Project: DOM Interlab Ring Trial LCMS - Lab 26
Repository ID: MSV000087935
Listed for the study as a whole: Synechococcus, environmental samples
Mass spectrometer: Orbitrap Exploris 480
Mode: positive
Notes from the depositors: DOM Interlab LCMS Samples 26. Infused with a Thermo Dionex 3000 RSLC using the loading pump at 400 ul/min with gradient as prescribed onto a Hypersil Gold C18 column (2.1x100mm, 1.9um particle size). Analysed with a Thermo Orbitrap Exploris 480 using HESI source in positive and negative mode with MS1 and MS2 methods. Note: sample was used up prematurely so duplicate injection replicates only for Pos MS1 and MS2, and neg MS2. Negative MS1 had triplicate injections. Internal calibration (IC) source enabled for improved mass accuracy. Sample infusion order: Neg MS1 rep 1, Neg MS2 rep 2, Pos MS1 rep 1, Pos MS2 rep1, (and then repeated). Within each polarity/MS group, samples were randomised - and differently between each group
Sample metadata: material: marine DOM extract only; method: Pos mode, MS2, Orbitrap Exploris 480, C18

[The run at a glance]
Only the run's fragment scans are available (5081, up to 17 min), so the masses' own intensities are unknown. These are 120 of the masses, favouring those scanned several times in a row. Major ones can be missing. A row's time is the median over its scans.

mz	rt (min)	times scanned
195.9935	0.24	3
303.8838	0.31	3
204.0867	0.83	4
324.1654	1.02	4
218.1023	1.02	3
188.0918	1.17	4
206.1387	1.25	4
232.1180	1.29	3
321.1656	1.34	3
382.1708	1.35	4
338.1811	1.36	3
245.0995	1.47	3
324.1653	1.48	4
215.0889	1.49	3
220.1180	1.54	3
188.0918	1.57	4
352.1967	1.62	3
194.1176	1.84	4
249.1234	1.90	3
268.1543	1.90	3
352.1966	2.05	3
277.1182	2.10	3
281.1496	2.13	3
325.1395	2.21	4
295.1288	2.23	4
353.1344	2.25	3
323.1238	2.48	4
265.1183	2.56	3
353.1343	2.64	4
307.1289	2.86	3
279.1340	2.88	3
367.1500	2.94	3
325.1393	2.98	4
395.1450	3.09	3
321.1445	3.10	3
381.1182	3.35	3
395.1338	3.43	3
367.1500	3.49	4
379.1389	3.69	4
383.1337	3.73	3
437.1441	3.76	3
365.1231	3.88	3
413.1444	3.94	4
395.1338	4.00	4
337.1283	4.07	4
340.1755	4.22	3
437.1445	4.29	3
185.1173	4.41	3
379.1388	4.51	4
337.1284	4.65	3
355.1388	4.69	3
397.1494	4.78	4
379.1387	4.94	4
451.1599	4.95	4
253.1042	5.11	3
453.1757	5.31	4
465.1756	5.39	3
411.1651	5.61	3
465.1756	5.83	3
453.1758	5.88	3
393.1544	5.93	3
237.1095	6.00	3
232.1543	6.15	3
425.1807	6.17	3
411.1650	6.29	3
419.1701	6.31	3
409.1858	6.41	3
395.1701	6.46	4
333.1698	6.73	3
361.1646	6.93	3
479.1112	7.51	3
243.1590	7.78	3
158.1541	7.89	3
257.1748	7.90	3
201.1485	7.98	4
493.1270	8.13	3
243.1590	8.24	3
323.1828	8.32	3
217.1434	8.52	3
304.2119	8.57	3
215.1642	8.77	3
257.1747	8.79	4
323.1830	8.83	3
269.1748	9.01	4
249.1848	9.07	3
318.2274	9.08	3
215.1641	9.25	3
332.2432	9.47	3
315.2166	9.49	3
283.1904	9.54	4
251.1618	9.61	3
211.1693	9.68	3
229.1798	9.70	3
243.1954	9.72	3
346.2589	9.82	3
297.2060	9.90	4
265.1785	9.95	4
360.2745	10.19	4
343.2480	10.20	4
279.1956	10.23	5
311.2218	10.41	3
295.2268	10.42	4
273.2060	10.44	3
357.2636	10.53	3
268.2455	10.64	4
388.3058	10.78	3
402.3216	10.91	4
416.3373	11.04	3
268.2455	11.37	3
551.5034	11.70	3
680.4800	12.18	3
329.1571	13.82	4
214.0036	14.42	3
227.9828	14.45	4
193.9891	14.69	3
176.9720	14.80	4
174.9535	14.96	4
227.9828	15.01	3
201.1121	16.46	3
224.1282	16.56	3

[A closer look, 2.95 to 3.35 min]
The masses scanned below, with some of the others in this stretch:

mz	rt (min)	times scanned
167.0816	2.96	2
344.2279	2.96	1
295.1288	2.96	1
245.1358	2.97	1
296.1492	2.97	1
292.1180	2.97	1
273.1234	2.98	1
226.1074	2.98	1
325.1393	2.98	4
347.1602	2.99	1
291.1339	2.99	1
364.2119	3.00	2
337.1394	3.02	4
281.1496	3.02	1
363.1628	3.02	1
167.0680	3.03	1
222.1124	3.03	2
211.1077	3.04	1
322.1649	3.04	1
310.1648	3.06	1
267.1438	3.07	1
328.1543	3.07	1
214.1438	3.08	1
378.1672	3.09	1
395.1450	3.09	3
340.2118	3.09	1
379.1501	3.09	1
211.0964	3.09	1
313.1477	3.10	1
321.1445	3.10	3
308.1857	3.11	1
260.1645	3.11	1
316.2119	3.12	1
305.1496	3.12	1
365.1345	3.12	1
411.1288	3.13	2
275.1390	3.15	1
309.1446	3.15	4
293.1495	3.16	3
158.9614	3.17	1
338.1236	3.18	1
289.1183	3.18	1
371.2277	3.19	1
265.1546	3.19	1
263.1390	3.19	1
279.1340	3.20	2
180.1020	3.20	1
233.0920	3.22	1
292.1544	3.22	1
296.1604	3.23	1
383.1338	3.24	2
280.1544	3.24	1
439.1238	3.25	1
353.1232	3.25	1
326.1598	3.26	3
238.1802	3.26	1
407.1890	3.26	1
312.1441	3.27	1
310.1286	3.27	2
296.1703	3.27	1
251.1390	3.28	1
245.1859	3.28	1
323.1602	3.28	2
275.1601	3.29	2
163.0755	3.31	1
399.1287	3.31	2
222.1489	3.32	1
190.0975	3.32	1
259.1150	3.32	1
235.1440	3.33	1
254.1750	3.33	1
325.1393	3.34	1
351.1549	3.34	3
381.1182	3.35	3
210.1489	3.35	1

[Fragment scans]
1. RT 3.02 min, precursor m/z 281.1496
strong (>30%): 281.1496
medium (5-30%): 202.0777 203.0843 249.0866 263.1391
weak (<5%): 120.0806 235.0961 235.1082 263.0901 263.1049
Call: Reads as calcium adduct ion (CaC8H25N4O4+).

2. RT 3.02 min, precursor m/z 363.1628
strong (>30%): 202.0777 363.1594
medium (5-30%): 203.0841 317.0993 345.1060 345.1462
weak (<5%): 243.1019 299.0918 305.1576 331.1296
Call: Reads as calcium adduct ion (CaC14H31N2O4S+).

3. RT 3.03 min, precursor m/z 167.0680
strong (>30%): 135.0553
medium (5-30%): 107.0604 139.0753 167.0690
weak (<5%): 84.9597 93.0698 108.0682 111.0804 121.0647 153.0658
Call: By mass alone: 107.0604 C6H7N2+.

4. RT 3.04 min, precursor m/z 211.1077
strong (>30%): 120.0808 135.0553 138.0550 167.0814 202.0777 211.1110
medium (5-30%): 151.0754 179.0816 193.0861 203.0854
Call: Losses from the precursor: CH4O to 179.0816. By mass alone: 167.0814 C8H11N2O2+, 151.0754 C9H11O2+, 138.0550 C7H8NO2+, 120.0808 C8H10N+.

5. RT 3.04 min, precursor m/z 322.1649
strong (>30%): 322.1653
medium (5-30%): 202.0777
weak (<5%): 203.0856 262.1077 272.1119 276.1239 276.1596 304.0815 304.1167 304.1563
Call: Losses from the precursor: CH2O2 to 276.1596, C2H6O to 276.1239. Candidate ion formulas, none certain: C17H24NO5+ 0.84. Top candidate: [M+H]+ of C17H23NO5. Assuming C17H24NO5+: fragments: 276.1596 C16H22NO3+, 276.1239 C15H18NO4+, 262.1077 C14H16NO4+.

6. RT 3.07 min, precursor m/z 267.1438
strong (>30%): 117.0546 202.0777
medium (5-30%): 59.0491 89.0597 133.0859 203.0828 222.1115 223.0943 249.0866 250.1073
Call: Tentative composition C11H23O7+. This spectrum alone may not be enough to confirm it.
Peak assignments:
  m/z 133.0859 C6H13O3+
  m/z 117.0546 C5H9O3+
  m/z 89.0597 C4H9O2+
  m/z 59.0491 C3H7O+

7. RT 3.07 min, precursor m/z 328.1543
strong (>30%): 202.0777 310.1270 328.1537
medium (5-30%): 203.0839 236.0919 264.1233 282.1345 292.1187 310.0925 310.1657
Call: Tentative composition C19H22NO4+. This spectrum alone may not be enough to confirm it.
Peak assignments:
  m/z 328.1537 C19H22NO4+ (precursor)
  m/z 264.1233 C14H18NO4+ (C5H4 lost)
  m/z 236.0919 C12H14NO4+ (C7H8 lost)

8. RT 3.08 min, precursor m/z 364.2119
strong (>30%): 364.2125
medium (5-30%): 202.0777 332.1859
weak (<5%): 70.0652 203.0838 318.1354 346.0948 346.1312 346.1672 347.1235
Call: Losses from the precursor: CH4O to 332.1859. By mass alone: 70.0652 C4H8N+. Candidate ion formulas, none certain: C20H30NO5+ 0.48.

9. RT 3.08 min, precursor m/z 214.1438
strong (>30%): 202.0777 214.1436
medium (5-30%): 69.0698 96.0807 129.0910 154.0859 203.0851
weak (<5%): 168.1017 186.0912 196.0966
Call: Tentative composition C11H20NO3+.

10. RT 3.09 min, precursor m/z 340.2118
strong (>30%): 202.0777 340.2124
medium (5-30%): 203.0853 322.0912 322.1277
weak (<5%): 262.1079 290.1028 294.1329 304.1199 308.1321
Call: Reads as calcium adduct ion (CaC12H34N3O5+).

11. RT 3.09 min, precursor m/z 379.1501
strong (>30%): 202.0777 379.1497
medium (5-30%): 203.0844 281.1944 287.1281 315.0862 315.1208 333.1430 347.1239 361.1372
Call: Reads as calcium adduct ion (CaC12H27N4O7+).

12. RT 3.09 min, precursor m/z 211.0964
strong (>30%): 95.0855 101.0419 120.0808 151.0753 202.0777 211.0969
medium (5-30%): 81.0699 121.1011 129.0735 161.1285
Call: Losses from the precursor: C2H4O2 to 151.0753. By mass alone: 151.0753 C9H11O2+, 121.1011 C9H13+, 120.0808 C8H10N+, 95.0855 C7H11+, 81.0699 C6H9+.

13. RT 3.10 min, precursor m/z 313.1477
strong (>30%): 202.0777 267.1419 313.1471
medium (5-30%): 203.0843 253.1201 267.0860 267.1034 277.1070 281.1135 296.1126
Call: Losses from the precursor: CH2O2 to 267.1419.

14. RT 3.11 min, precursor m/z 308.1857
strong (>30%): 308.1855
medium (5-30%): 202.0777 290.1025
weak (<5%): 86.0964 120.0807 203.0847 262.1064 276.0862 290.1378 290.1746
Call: Tentative composition C17H26NO4+.

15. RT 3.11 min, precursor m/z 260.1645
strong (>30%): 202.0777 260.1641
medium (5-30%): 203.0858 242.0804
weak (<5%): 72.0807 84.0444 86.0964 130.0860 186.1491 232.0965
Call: Tentative composition C16H22NO2+.

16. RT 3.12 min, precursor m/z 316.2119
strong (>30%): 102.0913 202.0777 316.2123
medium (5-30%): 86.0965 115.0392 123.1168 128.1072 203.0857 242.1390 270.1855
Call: Likely formula C16H29NO5 ([M+H]+, ion C16H30NO5+).
Peak assignments:
  m/z 316.2123 C16H30NO5+ (precursor)
  m/z 242.1390 C12H20NO4+ (C4H10O lost)
  m/z 128.1072 C7H14NO+
  m/z 123.1168 C9H15+
  m/z 115.0392 C5H7O3+
  m/z 102.0913 C5H12NO+
  m/z 86.0965 C5H12N+

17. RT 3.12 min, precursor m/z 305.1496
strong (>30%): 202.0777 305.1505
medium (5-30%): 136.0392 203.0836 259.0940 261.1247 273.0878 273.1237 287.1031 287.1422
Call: Losses from the precursor: CH4O to 273.1237. Candidate ion formulas, none certain: C16H21N2O4+ 0.73. Top candidate: [M+H]+ of C16H20N2O4. Assuming C16H21N2O4+: fragment formulas: 273.1237 C15H17N2O3+, 136.0392 C7H6NO2+.

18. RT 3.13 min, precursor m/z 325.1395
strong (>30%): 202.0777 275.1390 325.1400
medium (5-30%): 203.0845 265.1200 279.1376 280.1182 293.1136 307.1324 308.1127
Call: Ion formula C15H21N2O6+; adduct and structure open. A better scan would help confirm this.

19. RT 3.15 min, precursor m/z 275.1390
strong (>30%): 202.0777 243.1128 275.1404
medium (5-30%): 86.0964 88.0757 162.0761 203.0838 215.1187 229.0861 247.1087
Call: Likely formula C15H18N2O3 ([M+H]+, ion C15H19N2O3+).
Structure candidates for C15H18N2O3 [M+H]+, most likely first:
  0.30 Gallaecimonamide C, COC12CCCN1C(=O)C(Cc1ccccc1)NC2=O
  0.70 something else
Peak assignments:
  m/z 275.1404 C15H19N2O3+ (precursor)
  m/z 243.1128 C14H15N2O2+ (CH4O lost)
  m/z 229.0861 C14H13O3+ (CH6N2 lost)
  m/z 215.1187 C13H15N2O+ (C2H4O2 lost)
  m/z 88.0757 C4H10NO+
  m/z 86.0964 C5H12N+

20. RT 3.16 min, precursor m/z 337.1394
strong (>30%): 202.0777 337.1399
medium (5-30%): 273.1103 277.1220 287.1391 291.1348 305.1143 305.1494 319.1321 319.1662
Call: Tentative composition C16H21N2O6+.

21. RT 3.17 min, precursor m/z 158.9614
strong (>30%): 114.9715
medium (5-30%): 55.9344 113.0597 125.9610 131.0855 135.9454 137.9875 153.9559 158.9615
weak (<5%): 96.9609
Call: Likely salt cluster ion.

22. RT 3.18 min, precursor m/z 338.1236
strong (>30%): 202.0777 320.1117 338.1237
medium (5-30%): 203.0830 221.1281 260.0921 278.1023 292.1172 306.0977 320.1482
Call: Tentative composition C16H20NO7+.

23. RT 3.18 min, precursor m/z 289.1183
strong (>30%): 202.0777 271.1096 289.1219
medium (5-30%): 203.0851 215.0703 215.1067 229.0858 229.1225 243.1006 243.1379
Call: Unknown.

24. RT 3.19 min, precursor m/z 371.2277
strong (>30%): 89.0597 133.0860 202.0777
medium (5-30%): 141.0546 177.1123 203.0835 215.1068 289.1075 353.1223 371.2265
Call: Tentative composition C16H35O9+.
Peak assignments:
  m/z 371.2265 C16H35O9+ (precursor)
  m/z 177.1123 C8H17O4+
  m/z 141.0546 C7H9O3+
  m/z 133.0860 C6H13O3+
  m/z 89.0597 C4H9O2+

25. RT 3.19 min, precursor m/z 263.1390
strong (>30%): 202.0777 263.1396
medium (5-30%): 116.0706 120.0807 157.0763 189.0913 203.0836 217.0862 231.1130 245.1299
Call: Tentative composition C14H19N2O3+.

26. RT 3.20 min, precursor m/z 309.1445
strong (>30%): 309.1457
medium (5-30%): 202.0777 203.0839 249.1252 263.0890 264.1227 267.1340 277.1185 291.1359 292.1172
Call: Likely formula C15H20N2O5 ([M+H]+, ion C15H21N2O5+). A better scan would help confirm this.
Peak assignments:
  m/z 309.1457 C15H21N2O5+ (precursor)
  m/z 292.1172 C15H18NO5+ (NH3 lost)
  m/z 277.1185 C14H17N2O4+ (CH4O lost)
  m/z 267.1340 C13H19N2O4+ (C2H2O lost)
  m/z 264.1227 C14H18NO4+ (CH3NO lost)

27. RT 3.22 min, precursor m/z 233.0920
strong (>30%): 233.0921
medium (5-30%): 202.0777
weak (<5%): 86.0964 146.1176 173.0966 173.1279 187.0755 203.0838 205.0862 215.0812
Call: Tentative composition C12H13N2O3+. Possibly formed in the source.

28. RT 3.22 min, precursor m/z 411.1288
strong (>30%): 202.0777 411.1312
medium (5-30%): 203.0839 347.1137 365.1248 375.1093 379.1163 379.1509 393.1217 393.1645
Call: Tentative composition C19H23O10+.

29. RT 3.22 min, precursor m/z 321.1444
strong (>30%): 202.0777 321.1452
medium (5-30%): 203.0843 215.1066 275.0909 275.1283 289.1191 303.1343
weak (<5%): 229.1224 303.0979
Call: Tentative composition C16H21N2O5+. This spectrum alone may not be enough to confirm it.

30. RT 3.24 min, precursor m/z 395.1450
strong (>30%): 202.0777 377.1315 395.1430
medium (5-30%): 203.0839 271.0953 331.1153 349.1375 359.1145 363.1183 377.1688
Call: Losses from the precursor: CH4O to 363.1183.

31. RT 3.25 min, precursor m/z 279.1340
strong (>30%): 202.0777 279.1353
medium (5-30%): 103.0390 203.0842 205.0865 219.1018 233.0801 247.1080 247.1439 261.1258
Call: Tentative composition C14H19N2O4+. A better scan would help confirm this.

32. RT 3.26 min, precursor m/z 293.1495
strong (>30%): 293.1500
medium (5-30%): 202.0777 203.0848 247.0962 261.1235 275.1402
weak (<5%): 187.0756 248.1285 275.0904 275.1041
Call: Ion formula C15H21N2O4+; adduct and structure open. A better scan would help confirm this.

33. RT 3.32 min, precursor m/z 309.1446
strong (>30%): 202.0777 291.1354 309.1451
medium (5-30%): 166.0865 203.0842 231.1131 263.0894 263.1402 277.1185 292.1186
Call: Tentative composition C15H21N2O5+. This ion alone may not settle the call.

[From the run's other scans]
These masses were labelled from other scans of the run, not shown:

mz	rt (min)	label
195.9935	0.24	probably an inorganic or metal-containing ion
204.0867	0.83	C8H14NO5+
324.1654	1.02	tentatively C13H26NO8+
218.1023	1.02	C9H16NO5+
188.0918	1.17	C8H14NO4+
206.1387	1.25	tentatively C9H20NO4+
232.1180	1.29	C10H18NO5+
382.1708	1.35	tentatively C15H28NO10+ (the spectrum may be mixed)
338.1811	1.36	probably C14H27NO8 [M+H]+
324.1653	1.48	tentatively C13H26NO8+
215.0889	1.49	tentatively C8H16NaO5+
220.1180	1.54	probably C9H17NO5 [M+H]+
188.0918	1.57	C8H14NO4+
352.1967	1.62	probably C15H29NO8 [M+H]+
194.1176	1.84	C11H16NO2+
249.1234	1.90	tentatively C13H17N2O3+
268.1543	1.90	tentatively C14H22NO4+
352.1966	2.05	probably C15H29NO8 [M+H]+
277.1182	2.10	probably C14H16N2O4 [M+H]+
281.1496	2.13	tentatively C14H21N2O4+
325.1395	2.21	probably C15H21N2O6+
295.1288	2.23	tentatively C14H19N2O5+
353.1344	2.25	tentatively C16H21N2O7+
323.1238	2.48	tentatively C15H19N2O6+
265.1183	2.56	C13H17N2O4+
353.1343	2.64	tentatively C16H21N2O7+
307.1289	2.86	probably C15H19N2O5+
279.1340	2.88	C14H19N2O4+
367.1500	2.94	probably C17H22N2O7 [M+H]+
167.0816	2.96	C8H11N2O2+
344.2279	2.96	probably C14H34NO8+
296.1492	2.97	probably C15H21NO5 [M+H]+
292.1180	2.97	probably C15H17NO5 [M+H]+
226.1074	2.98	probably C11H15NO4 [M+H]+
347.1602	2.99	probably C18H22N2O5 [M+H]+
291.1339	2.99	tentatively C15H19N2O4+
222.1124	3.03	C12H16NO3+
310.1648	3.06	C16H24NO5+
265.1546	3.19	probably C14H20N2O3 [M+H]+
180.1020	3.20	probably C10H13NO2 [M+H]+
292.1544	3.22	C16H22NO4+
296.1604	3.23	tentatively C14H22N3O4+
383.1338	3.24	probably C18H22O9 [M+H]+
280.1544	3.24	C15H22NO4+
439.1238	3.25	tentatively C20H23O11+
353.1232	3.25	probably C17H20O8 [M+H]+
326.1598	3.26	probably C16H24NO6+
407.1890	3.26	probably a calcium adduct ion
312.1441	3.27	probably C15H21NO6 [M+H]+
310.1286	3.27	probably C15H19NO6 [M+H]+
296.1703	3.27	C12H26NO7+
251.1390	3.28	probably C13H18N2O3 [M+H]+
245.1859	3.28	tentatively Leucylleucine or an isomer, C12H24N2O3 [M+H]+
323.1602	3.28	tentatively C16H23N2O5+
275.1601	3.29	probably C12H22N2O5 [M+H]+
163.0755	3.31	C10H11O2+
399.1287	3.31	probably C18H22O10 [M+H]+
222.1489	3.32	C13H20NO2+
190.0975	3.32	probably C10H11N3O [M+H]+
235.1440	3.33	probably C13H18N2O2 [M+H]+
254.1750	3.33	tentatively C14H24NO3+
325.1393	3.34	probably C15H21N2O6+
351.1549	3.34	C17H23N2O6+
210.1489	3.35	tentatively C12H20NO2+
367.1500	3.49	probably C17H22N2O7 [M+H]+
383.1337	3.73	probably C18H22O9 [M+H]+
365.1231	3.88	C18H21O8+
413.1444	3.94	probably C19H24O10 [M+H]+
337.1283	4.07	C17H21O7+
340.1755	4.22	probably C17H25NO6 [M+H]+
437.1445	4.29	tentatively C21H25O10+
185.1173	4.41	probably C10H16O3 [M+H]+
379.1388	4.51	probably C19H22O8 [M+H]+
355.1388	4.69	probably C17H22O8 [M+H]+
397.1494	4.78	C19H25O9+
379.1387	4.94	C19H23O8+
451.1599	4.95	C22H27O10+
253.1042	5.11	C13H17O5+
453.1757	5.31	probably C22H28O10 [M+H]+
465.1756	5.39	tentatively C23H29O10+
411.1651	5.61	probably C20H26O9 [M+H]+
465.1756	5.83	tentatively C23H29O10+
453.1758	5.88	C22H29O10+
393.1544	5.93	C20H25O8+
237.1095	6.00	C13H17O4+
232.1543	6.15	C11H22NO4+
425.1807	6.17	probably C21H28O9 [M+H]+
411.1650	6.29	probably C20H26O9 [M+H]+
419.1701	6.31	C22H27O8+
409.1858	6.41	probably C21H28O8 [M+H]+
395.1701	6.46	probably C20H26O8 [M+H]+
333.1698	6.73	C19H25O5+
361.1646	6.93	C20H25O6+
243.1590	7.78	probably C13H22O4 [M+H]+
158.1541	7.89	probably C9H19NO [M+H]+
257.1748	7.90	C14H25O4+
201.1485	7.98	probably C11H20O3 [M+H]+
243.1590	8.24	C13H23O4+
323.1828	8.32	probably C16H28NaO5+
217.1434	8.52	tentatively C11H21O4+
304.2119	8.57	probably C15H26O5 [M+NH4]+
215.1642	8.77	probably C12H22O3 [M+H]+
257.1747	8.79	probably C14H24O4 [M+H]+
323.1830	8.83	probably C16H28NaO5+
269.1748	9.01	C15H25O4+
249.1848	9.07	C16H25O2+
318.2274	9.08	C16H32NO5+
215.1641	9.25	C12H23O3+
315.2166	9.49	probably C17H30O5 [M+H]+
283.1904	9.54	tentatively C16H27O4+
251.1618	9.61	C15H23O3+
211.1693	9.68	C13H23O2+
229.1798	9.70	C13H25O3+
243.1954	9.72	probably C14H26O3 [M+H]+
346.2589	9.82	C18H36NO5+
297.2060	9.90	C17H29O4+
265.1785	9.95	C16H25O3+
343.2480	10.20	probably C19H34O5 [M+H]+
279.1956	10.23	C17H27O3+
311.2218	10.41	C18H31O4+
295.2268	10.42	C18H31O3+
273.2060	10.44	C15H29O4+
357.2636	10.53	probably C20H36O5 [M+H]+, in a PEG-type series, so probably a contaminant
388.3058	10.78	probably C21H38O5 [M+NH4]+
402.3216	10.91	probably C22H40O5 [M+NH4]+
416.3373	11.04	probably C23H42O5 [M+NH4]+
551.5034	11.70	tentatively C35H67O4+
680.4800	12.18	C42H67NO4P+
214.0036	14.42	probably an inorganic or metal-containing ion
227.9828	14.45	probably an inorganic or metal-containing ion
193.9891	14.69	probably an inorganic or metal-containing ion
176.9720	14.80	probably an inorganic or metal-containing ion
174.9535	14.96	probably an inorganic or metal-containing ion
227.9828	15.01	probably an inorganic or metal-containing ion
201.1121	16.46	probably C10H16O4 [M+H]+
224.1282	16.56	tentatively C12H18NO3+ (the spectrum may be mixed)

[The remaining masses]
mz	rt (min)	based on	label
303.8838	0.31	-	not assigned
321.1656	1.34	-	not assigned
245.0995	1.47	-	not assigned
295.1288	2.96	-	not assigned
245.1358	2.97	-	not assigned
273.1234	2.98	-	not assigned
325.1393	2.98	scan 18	probably C15H21N2O6+
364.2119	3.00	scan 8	not assigned
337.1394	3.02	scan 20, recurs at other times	tentatively C16H21N2O6+ (perhaps background, or a peak's tail)
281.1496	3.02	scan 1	probably a calcium adduct ion
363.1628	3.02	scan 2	probably a calcium adduct ion
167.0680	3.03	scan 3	not assigned
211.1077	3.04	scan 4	not assigned
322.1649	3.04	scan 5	not assigned
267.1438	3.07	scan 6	tentatively C11H23O7+
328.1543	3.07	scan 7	tentatively C19H22NO4+
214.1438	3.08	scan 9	tentatively C11H20NO3+
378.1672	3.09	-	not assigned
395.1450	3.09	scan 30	not assigned
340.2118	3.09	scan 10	probably a calcium adduct ion
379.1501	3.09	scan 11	probably a calcium adduct ion
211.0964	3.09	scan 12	not assigned
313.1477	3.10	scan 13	not assigned
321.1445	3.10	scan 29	tentatively C16H21N2O5+
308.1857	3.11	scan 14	tentatively C17H26NO4+
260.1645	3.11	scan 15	tentatively C16H22NO2+
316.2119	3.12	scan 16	probably C16H29NO5 [M+H]+
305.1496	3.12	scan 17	not assigned
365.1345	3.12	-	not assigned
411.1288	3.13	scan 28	tentatively C19H23O10+
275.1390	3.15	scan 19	probably C15H18N2O3 [M+H]+
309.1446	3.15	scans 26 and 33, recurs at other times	probably C15H20N2O5 [M+H]+ (perhaps background, or a peak's tail)
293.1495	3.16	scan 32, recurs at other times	probably C15H21N2O4+ (perhaps background, or a peak's tail)
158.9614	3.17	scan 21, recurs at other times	probably a salt cluster ion (perhaps background, or a peak's tail)
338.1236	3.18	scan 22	tentatively C16H20NO7+
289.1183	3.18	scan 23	not assigned
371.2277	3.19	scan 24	tentatively C16H35O9+
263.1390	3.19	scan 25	tentatively C14H19N2O3+
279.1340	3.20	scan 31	tentatively C14H19N2O4+
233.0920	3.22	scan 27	tentatively C12H13N2O3+
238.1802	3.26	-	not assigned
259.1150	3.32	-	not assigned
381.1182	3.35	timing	probably [M+H-H2O]+ of the molecule that gives 399.1287 (C18H22O10)
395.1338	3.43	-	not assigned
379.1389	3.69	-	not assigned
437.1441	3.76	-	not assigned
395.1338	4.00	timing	probably [M+H-H2O]+ of the molecule that gives 413.1444 (C19H24O10)
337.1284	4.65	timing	probably [M+H-H2O]+ of the molecule that gives 355.1388 (C17H22O8)
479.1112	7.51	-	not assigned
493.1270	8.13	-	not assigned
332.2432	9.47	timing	probably [M+NH4]+ of the molecule that gives 315.2166 (C17H30O5)
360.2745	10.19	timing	probably [M+NH4]+ of the molecule that gives 343.2480 (C19H34O5)
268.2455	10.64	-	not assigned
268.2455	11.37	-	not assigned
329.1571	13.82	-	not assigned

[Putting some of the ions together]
- At 3.31 min, 2 masses probably come from one molecule, C18H22O10: 399.1287 [M+H]+ and 381.1182 [M+H-H2O]+.
- At 3.94 min, 2 masses probably come from one molecule, C19H24O10: 413.1444 [M+H]+ and 395.1338 [M+H-H2O]+.
- At 4.69 min, 2 masses probably come from one molecule, C17H22O8: 355.1388 [M+H]+ and 337.1284 [M+H-H2O]+.
- At 9.49 min, 2 masses probably come from one molecule, C17H30O5: 315.2166 [M+H]+ and 332.2432 [M+NH4]+.
- At 10.20 min, 2 masses probably come from one molecule, C19H34O5: 343.2480 [M+H]+ and 360.2745 [M+NH4]+.